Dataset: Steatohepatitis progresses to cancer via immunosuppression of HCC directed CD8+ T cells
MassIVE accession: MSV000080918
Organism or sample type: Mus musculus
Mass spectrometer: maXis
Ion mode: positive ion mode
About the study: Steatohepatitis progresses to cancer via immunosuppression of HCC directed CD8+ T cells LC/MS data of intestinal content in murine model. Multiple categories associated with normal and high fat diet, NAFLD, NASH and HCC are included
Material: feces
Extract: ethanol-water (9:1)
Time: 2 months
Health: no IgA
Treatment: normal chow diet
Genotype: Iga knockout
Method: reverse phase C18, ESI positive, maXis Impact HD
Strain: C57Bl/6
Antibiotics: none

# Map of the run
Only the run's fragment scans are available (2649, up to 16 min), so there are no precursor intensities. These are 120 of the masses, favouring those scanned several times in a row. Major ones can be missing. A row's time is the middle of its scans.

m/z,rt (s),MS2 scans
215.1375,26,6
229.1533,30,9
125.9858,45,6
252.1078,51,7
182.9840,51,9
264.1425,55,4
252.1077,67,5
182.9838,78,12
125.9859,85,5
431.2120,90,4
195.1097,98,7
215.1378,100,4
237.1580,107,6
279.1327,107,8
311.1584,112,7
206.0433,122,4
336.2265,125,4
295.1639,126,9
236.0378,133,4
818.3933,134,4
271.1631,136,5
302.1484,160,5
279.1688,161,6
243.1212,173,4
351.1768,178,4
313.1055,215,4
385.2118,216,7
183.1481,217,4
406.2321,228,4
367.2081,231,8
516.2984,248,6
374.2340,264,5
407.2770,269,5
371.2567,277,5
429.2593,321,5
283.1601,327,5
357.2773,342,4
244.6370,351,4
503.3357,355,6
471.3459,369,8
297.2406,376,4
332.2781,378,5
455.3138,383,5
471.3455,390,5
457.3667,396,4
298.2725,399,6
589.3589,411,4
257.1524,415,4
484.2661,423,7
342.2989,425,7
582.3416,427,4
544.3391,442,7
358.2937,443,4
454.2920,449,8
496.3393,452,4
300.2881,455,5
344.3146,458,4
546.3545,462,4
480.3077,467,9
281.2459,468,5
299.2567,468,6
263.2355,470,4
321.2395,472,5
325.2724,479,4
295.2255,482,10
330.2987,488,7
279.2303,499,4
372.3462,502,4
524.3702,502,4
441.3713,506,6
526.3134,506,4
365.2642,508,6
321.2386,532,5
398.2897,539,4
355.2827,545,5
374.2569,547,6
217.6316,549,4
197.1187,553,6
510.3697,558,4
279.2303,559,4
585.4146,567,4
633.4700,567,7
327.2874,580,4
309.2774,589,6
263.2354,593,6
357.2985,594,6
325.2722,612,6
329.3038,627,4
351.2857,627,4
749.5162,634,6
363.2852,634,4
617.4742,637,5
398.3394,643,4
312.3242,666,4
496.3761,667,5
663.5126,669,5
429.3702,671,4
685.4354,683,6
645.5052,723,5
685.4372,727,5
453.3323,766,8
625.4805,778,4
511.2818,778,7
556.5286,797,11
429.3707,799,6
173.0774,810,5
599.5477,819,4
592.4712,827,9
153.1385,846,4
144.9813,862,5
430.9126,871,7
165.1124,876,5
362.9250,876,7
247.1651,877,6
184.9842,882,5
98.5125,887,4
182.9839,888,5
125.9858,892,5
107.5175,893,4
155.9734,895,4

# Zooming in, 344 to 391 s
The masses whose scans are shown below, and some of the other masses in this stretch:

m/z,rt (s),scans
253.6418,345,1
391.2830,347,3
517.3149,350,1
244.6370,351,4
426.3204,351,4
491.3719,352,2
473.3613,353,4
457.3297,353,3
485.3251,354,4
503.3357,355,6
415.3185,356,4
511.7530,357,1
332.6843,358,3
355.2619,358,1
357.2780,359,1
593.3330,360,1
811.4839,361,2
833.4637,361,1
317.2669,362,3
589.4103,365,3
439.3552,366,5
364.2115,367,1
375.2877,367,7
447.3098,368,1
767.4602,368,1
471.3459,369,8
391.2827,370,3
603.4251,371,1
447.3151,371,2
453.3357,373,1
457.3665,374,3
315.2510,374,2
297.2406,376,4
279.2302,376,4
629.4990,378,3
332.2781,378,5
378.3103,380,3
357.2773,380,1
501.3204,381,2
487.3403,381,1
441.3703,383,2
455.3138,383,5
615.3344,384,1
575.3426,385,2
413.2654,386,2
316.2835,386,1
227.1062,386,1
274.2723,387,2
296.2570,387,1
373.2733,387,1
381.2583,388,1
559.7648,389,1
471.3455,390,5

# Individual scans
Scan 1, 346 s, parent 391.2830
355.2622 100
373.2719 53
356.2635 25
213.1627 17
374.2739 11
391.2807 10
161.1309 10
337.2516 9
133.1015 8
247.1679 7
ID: [M+H-H2O]+ of cholic acid (C24H40O5); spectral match. CC(CCC(=O)O)C1CCC2C3C(O)CC4CC(O)CCC4(C)C3CC(O)C12C Could also be CC(CCC(=O)O)C1CCC2(O)C3C(O)CC4CC(O)CCC4(C)C3CCC12C.
Annotated peaks:
- 391.2807 = precursor
- 373.2719 = C24H37O3+ (loss of H2O)
- 355.2622 = C24H35O2+ (loss of 2 H2O)
- 337.2516 = C24H33O+ (loss of 3 H2O)
- 247.1679 = C16H23O2+
- 213.1627 = C16H21+
- 161.1309 = C12H17+
- 133.1015 = C10H13+

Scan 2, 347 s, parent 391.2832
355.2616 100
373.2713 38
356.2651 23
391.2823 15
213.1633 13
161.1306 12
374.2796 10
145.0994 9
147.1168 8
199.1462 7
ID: Ion formula C24H39O4+; adduct and structure open. Confidence 1.00. Class: Steroids and steroid derivatives.
Annotated peaks:
- 391.2823 = precursor
- 373.2713 = C24H37O3+ (loss of H2O)
- 355.2616 = C24H35O2+ (loss of 2 H2O)
- 213.1633 = C16H21+
- 199.1462 = C15H19+
- 161.1306 = C12H17+
- 147.1168 = C11H15+
- 145.0994 = C11H13+

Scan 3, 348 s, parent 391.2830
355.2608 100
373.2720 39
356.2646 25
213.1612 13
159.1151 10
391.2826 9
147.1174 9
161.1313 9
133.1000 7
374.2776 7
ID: Ion formula C24H39O4+; adduct and structure open. Confidence 1.00. Class: Steroids and steroid derivatives.
Annotated peaks:
- 391.2826 = precursor
- 373.2720 = C24H37O3+ (loss of H2O)
- 355.2608 = C24H35O2+ (loss of 2 H2O)
- 213.1612 = C16H21+
- 161.1313 = C12H17+
- 159.1151 = C12H15+
- 147.1174 = C11H15+
- 133.1000 = C10H13+

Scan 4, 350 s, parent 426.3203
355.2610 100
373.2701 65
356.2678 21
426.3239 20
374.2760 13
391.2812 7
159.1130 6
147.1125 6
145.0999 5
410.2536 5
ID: Comes out with scan 1, and the two masses fit one molecule, C24H40O5, as [M+H-H2O]+ there and [M+NH4]+ here. C24H40O5, [M+NH4]+: cholic acid or an isomer (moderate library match). CC(CCC(=O)O)C1CCC2C3C(O)CC4CC(O)CCC4(C)C3CC(O)C12C.
Annotated peaks:
- 426.3239 = precursor
- 391.2812 = C24H39O4+ (loss of H2O + NH3)
- 373.2701 = C24H37O3+ (loss of 2 H2O + NH3)
- 355.2610 = C24H35O2+
- 145.0999 = C11H13+

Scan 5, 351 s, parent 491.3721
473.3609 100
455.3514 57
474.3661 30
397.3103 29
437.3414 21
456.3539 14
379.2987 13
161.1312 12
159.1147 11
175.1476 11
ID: Ion formula C30H51O5+; adduct and structure open. Confidence 1.00.
Annotated peaks:
- 473.3609 = C30H49O4+ (loss of H2O)
- 455.3514 = C30H47O3+ (loss of 2 H2O)
- 437.3414 = C30H45O2+ (loss of 3 H2O)
- 397.3103 = C27H41O2+
- 379.2987 = C27H39O+
- 175.1476 = C13H19+
- 161.1312 = C12H17+
- 159.1147 = C12H15+

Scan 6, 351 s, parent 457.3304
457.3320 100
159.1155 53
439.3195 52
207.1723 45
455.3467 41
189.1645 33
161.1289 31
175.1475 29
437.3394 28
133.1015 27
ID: Ion formula C29H45O4+; adduct and structure open. Confidence 0.96.
Annotated peaks:
- 457.3320 = precursor
- 439.3195 = C29H43O3+ (loss of H2O)
- 207.1723 = C14H23O+
- 189.1645 = C14H21+
- 175.1475 = C13H19+
- 159.1155 = C12H15+
- 133.1015 = C10H13+

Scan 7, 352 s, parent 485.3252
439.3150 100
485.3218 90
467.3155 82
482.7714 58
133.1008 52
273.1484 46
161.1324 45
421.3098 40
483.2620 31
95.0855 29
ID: Ion formula C30H45O5+; adduct and structure open. Confidence 0.94.
Annotated peaks:
- 485.3218 = precursor
- 467.3155 = C30H43O4+ (loss of H2O)
- 439.3150 = C29H43O3+ (loss of CH2O2)
- 421.3098 = C29H41O2+ (loss of CH2O2 + H2O)
- 273.1484 = C17H21O3+
- 161.1324 = C12H17+
- 133.1008 = C10H13+
- 95.0855 = C7H11+

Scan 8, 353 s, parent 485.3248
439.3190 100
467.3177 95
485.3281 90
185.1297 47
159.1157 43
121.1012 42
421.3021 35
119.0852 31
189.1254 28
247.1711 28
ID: Ion formula C30H45O5+; adduct and structure open. Confidence 0.95.
Annotated peaks:
- 485.3281 = precursor
- 467.3177 = C30H43O4+ (loss of H2O)
- 439.3190 = C29H43O3+ (loss of CH2O2)
- 189.1254 = C13H17O+
- 185.1297 = C14H17+
- 159.1157 = C12H15+
- 121.1012 = C9H13+
- 119.0852 = C9H11+

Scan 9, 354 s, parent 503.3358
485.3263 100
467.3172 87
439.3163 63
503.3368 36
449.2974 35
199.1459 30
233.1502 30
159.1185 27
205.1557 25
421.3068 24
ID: Ion formula C30H47O6+; adduct and structure open. Confidence 0.96.
Annotated peaks:
- 485.3263 = C30H45O5+ (loss of H2O)
- 467.3172 = C30H43O4+ (loss of 2 H2O)
- 439.3163 = C29H43O3+ (loss of CH2O2 + H2O)
- 421.3068 = C29H41O2+
- 233.1502 = C15H21O2+
- 205.1557 = C14H21O+
- 199.1459 = C15H19+

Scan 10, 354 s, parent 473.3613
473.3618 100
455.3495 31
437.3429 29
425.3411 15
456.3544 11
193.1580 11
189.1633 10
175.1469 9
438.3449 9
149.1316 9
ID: Ion formula C30H49O4+; adduct and structure open. Confidence 1.00. Class: Prenol lipids.
Annotated peaks:
- 473.3618 = precursor
- 455.3495 = C30H47O3+ (loss of H2O)
- 437.3429 = C30H45O2+ (loss of 2 H2O)
- 425.3411 = C29H45O2+ (loss of CH4O2)
- 193.1580 = C13H21O+
- 189.1633 = C14H21+
- 175.1469 = C13H19+
- 149.1316 = C11H17+

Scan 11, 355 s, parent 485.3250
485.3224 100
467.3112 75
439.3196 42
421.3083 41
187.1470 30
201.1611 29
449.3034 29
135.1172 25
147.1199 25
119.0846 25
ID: Ion formula C30H45O5+; adduct and structure open. Confidence 0.99.
Annotated peaks:
- 485.3224 = precursor
- 467.3112 = C30H43O4+ (loss of H2O)
- 449.3034 = C30H41O3+ (loss of 2 H2O)
- 439.3196 = C29H43O3+ (loss of CH2O2)
- 421.3083 = C29H41O2+ (loss of CH2O2 + H2O)
- 201.1611 = C15H21+
- 187.1470 = C14H19+
- 135.1172 = C10H15+
- 119.0846 = C9H11+

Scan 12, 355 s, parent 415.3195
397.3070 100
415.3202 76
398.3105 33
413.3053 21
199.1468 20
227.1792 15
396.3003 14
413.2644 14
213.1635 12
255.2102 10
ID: Ion formula C27H43O3+; adduct and structure open. Confidence 0.97. Class: Steroids and steroid derivatives.
Annotated peaks:
- 415.3202 = precursor
- 397.3070 = C27H41O2+ (loss of H2O)
- 255.2102 = C19H27+
- 227.1792 = C17H23+
- 213.1635 = C16H21+
- 199.1468 = C15H19+

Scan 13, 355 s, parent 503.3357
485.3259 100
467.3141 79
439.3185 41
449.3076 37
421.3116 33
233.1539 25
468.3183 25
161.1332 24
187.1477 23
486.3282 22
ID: Ion formula C30H47O6+; adduct and structure open. Confidence 1.00. Class: Prenol lipids.
Annotated peaks:
- 485.3259 = C30H45O5+ (loss of H2O)
- 467.3141 = C30H43O4+ (loss of 2 H2O)
- 439.3185 = C29H43O3+ (loss of CH2O2 + H2O)
- 421.3116 = C29H41O2+
- 233.1539 = C15H21O2+
- 187.1477 = C14H19+
- 161.1332 = C12H17+

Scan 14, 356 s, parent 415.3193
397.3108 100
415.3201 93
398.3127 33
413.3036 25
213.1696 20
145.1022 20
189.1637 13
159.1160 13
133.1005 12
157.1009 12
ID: Ion formula C27H43O3+; adduct and structure open. Confidence 0.99. Class: Steroids and steroid derivatives.
Annotated peaks:
- 415.3201 = precursor
- 397.3108 = C27H41O2+ (loss of H2O)
- 189.1637 = C14H21+
- 159.1160 = C12H15+
- 157.1009 = C12H13+
- 133.1005 = C10H13+

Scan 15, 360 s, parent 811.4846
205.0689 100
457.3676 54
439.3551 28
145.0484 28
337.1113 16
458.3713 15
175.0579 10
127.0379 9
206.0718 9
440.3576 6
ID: C43H71O14+; most likely C43H70O14 as [M+H]+. No structure assigned. Confidence 0.92. Class: Prenol lipids.
Annotated peaks:
- 457.3676 = C30H49O3+
- 439.3551 = C30H47O2+
- 337.1113 = C13H21O10+
- 205.0689 = C8H13O6+
- 175.0579 = C7H11O5+
- 145.0484 = C6H9O4+
- 127.0379 = C6H7O3+

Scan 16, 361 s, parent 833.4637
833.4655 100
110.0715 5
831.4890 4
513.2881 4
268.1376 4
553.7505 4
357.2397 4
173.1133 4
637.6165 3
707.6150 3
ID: Elutes with scan 15, and the two masses fit one molecule, C43H70O14, as [M+H]+ there and [M+Na]+ here. So this ion is probably C43H70NaO14+.
Annotated peaks:
- 833.4655 = precursor
- 513.2881 = C23H45O12+

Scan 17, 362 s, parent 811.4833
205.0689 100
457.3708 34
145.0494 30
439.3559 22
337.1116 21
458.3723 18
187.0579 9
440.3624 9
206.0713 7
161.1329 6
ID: C43H71O14+; most likely C43H70O14 as [M+H]+. No structure assigned. Confidence 0.91. Class: Prenol lipids.
Annotated peaks:
- 439.3559 = C30H47O2+
- 337.1116 = C13H21O10+
- 205.0689 = C8H13O6+
- 187.0579 = C8H11O5+
- 161.1329 = C12H17+
- 145.0494 = C6H9O4+

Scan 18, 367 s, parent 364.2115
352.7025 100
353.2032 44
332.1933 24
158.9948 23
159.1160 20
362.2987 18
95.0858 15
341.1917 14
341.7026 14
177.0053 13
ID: Small ions: 159.1160 C12H15+, 95.0858 C7H11+.

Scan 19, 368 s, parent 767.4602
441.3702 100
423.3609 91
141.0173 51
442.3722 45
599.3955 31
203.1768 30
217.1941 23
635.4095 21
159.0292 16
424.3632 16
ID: [M+H]+ of C41H66O13; probably Soyasaponin IV, CC1(C)CC(O)C2(C)CCC3(C)C(=CCC4C5(C)CCC(OC6OC(C(=O)O)C(O)C(O)C6OC6OCC(O)C(O)C6O)C(C)(CO)C5CCC43C)C2C1 or a near isomer. Confidence 0.82.
Annotated peaks:
- 635.4095 = C36H59O9+
- 441.3702 = C30H49O2+
- 423.3609 = C30H47O+
- 217.1941 = C16H25+
- 203.1768 = C15H23+
- 159.0292 = C6H7O5+
- 141.0173 = C6H5O4+
Ranked candidates for C41H66O13 [M+H]+:
- Soyasaponin IV, CC1(C)CC(O)C2(C)CCC3(C)C(=CCC4C5(C)CCC(OC6OC(C(=O)O)C(O)C(O)C6OC6OCC(O)C(O)C6O)C(C)(CO)C5CCC43C)C2C1 0.30
- CC1(C)CC(O)C2(C)CCC3(C)C(=CCC4C5(C)CCC(OC6OC(C(=O)O)C(O)C(O)C6OC6OC(CO)C(O)C6O)C(C)(CO)C5CCC43C)C2C1 0.05
- none of these 0.65

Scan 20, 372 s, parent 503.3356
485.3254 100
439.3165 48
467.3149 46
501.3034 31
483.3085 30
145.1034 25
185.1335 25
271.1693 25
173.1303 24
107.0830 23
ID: Ion formula C30H47O6+; adduct and structure open.

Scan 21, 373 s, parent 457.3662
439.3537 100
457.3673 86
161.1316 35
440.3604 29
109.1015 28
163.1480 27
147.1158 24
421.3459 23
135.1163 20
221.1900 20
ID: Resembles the [M+H]+ spectrum of Soyaspongenol C (CC1(C)C=CC2(C)CCC3(C)C(=CCC4C5(C)CCC(O)C(C)(CO)C5CCC43C)C2C1, m/z 441.3727); the precursor differs by +O. Likely C30H48O3, observed as [M+H]+. The link is tentative.
Annotated peaks:
- 457.3673 = precursor
- 439.3537 = C30H47O2+ (loss of H2O)
- 221.1900 = C15H25O+
- 163.1480 = C12H19+
- 161.1316 = C12H17+
- 147.1158 = C11H15+
- 135.1163 = C10H15+
- 109.1015 = C8H13+

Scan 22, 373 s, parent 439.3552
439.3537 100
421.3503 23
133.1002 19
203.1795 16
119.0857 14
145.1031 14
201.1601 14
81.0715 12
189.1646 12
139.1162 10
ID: Tentative composition C30H47O2+.

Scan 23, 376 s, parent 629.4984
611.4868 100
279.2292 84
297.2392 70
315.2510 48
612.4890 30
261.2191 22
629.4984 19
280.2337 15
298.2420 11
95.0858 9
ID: Ion formula C36H69O8+; adduct and structure open. Confidence 0.93.
Annotated peaks:
- 629.4984 = precursor
- 611.4868 = C36H67O7+ (loss of H2O)
- 315.2510 = C18H35O4+
- 297.2392 = C18H33O3+
- 279.2292 = C18H31O2+
- 261.2191 = C18H29O+
- 95.0858 = C7H11+

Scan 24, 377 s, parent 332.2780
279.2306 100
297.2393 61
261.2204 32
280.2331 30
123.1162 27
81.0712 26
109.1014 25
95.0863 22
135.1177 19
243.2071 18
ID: C18H38NO4+; most likely C18H34O4 as [M+NH4]+. No structure assigned. Confidence 0.96.
Annotated peaks:
- 297.2393 = C18H33O3+ (loss of H2O + NH3)
- 279.2306 = C18H31O2+ (loss of 2 H2O + NH3)
- 261.2204 = C18H29O+
- 243.2071 = C18H27+
- 135.1177 = C10H15+
- 123.1162 = C9H15+
- 109.1014 = C8H13+
- 95.0863 = C7H11+

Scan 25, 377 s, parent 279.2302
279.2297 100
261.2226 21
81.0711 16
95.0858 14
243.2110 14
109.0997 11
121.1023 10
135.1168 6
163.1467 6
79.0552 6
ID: Comes out with scan 24, and the two masses fit one molecule, C18H34O4, as [M+NH4]+ there and [M+H-2H2O]+ here. That would make the ion C18H31O2+.
Annotated peaks:
- 279.2297 = precursor
- 243.2110 = C18H27+ (loss of 2 H2O)
- 163.1467 = C12H19+
- 135.1168 = C10H15+
- 109.0997 = C8H13+
- 95.0858 = C7H11+
- 79.0552 = C6H7+

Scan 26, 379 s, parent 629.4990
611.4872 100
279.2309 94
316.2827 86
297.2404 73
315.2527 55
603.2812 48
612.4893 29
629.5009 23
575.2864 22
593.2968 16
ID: Appears at about the same time as scan 24, and the two masses fit one molecule, C18H34O4, as [M+NH4]+ there and [2M+H]+ here. That would make the ion C36H69O8+.
Annotated peaks:
- 629.5009 = precursor
- 611.4872 = C36H67O7+ (loss of H2O)
- 315.2527 = C18H35O4+
- 297.2404 = C18H33O3+
- 279.2309 = C18H31O2+

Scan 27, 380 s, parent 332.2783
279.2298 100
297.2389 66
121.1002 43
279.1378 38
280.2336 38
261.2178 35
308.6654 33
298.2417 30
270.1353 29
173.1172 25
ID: C18H38NO4+; most likely C18H34O4 as [M+NH4]+. No structure assigned. Much of the strong signal is not assigned to this ion.

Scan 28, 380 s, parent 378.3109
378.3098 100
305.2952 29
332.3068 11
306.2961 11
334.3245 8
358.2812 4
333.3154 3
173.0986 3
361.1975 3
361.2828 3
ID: C22H40N3O2+; most likely C22H39N3O2 as [M+H]+. No structure assigned. Confidence 0.90. Class: Carboxylic acids and derivatives. This scan alone may not settle the call.
Annotated peaks:
- 378.3098 = precursor
- 361.2828 = C22H37N2O2+ (loss of NH3)
- 332.3068 = C21H38N3+ (loss of CH2O2)
- 305.2952 = C20H37N2+ (loss of C2H3NO2)
Ranked candidates for C22H39N3O2 [M+H]+:
- CCCCCCCCCCCCCCCC1NC(C(=O)O)Cc2[nH]cnc21 (in silico) 0.17
- none of these 0.83

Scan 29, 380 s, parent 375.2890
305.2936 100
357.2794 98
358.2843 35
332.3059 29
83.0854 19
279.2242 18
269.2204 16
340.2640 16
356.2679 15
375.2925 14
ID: Tentative composition C24H39O3+. Much of the strong signal is not assigned to this ion.

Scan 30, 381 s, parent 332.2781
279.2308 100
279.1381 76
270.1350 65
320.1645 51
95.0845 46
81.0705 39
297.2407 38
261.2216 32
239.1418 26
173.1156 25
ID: Tentative composition C18H38NO4+. Confidence 0.57.
Annotated peaks:
- 297.2407 = C18H33O3+ (loss of H2O + NH3)
- 279.2308 = C18H31O2+ (loss of 2 H2O + NH3)
- 261.2216 = C18H29O+
- 173.1156 = C9H17O3+
- 95.0845 = C7H11+
- 81.0705 = C6H9+

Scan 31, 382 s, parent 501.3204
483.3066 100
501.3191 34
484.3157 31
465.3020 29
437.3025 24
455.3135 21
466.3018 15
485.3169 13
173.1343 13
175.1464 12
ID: Ion formula C30H45O6+; adduct and structure open. Confidence 1.00.
Annotated peaks:
- 501.3191 = precursor
- 483.3066 = C30H43O5+ (loss of H2O)
- 465.3020 = C30H41O4+ (loss of 2 H2O)
- 455.3135 = C29H43O4+ (loss of CH2O2)
- 437.3025 = C29H41O3+ (loss of CH2O2 + H2O)
- 175.1464 = C13H19+

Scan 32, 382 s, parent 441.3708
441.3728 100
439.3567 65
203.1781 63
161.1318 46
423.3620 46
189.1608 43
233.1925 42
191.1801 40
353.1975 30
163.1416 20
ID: Ion formula C30H49O2+; adduct and structure open.

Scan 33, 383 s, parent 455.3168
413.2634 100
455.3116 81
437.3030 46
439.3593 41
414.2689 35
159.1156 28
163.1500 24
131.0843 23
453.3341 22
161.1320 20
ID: Tentative composition C29H43O4+. This scan alone may not settle the call. Confidence 0.82.
Annotated peaks:
- 455.3116 = precursor
- 437.3030 = C29H41O3+ (loss of H2O)
- 413.2634 = C26H37O4+ (loss of C3H6)
- 161.1320 = C12H17+
- 159.1156 = C12H15+
- 131.0843 = C10H11+

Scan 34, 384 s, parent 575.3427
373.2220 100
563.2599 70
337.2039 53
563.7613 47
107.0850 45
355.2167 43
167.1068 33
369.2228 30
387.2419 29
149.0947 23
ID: Not annotated.

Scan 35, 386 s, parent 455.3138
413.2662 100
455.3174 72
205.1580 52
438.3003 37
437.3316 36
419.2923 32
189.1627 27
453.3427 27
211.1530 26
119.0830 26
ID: Tentative composition C29H43O4+. This scan alone may not settle the call.

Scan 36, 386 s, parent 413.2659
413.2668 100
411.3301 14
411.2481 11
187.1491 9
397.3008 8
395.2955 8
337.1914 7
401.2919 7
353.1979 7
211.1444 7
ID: Tentative composition C24H38NaO4+. This scan alone may not settle the call.

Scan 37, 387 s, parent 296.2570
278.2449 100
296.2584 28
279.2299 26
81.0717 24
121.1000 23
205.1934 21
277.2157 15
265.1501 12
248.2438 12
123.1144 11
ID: Ion formula C18H34NO2+; adduct and structure open. Confidence 0.99.
Annotated peaks:
- 296.2584 = precursor
- 279.2299 = C18H31O2+ (loss of NH3)
- 278.2449 = C18H32NO+ (loss of H2O)
- 205.1934 = C15H25+ (loss of C3H9NO2)
- 121.1000 = C9H13+

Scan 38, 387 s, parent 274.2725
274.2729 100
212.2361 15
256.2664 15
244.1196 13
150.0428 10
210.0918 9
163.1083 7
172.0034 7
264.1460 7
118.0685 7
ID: Tentative composition C16H36NO2+.

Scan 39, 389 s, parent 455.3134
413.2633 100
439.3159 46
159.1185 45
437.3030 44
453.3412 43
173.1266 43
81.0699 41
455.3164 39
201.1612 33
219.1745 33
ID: Tentative composition C29H43O4+. Confidence 0.61.
Annotated peaks:
- 455.3164 = precursor
- 437.3030 = C29H41O3+ (loss of H2O)
- 413.2633 = C26H37O4+ (loss of C3H6)
- 219.1745 = C15H23O+
- 201.1612 = C15H21+
- 81.0699 = C6H9+

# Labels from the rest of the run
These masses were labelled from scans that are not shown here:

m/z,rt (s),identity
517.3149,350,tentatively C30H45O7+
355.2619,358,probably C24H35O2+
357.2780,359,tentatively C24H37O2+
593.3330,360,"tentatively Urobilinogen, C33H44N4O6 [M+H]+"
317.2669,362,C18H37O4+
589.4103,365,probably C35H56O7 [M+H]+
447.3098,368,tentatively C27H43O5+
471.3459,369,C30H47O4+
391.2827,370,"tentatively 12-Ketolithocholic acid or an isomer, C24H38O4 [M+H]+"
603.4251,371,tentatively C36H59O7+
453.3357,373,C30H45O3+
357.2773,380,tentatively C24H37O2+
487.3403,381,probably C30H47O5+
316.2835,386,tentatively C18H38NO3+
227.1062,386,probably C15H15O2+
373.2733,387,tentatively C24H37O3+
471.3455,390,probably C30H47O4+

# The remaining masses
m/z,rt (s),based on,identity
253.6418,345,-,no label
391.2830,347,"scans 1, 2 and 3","putatively cholic acid or an isomer, C24H40O5 [M+H-H2O]+"
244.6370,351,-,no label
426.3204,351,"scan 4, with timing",probably [M+NH4]+ of the molecule that gives 391.2830 (putatively cholic acid or an isomer)
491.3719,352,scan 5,C30H51O5+
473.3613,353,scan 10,C30H49O4+
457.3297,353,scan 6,C29H45O4+
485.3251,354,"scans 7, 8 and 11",C30H45O5+
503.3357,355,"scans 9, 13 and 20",C30H47O6+
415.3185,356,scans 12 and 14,C27H43O3+
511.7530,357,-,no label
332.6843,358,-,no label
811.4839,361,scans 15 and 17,probably C43H70O14 [M+H]+
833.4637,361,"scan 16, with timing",probably [M+Na]+ of the molecule that gives 811.4839 (C43H70O14)
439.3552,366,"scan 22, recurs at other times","tentatively C30H47O2+ (perhaps background, or a peak's tail)"
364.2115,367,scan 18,no label
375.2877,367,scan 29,tentatively C24H39O3+ (the spectrum may be mixed)
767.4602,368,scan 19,"likely Soyasaponin IV or an isomer, C41H66O13 [M+H]+"
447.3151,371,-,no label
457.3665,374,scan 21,probably C30H48O3 [M+H]+
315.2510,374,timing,probably [M+H]+ of the molecule that gives 332.2781 (C18H34O4)
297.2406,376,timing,probably [M+H-H2O]+ of the molecule that gives 332.2781 (C18H34O4)
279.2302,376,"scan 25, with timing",probably [M+H-2H2O]+ of the molecule that gives 332.2781 (C18H34O4)
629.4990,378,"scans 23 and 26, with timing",probably [2M+H]+ of the molecule that gives 332.2781 (C18H34O4)
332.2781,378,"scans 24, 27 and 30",probably C18H34O4 [M+NH4]+
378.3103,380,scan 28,probably C22H39N3O2 [M+H]+
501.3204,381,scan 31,C30H45O6+
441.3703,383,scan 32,probably C30H49O2+
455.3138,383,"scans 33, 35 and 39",tentatively C29H43O4+
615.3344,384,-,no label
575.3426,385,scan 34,no label
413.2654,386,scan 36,tentatively C24H38NaO4+
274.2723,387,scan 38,tentatively C16H36NO2+
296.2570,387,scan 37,C18H34NO2+
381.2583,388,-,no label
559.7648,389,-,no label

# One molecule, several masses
- At 347 s, 2 masses probably come from one molecule, putatively cholic acid or an isomer (C24H40O5): 391.2830 [M+H-H2O]+ and 426.3204 [M+NH4]+.
- At 361 s, 2 masses probably come from one molecule, C43H70O14: 811.4839 [M+H]+ and 833.4637 [M+Na]+.
- At 378 s, 5 masses probably come from one molecule, C18H34O4: 332.2781 [M+NH4]+, 315.2510 [M+H]+, 297.2406 [M+H-H2O]+, 279.2302 [M+H-2H2O]+ and 629.4990 [2M+H]+.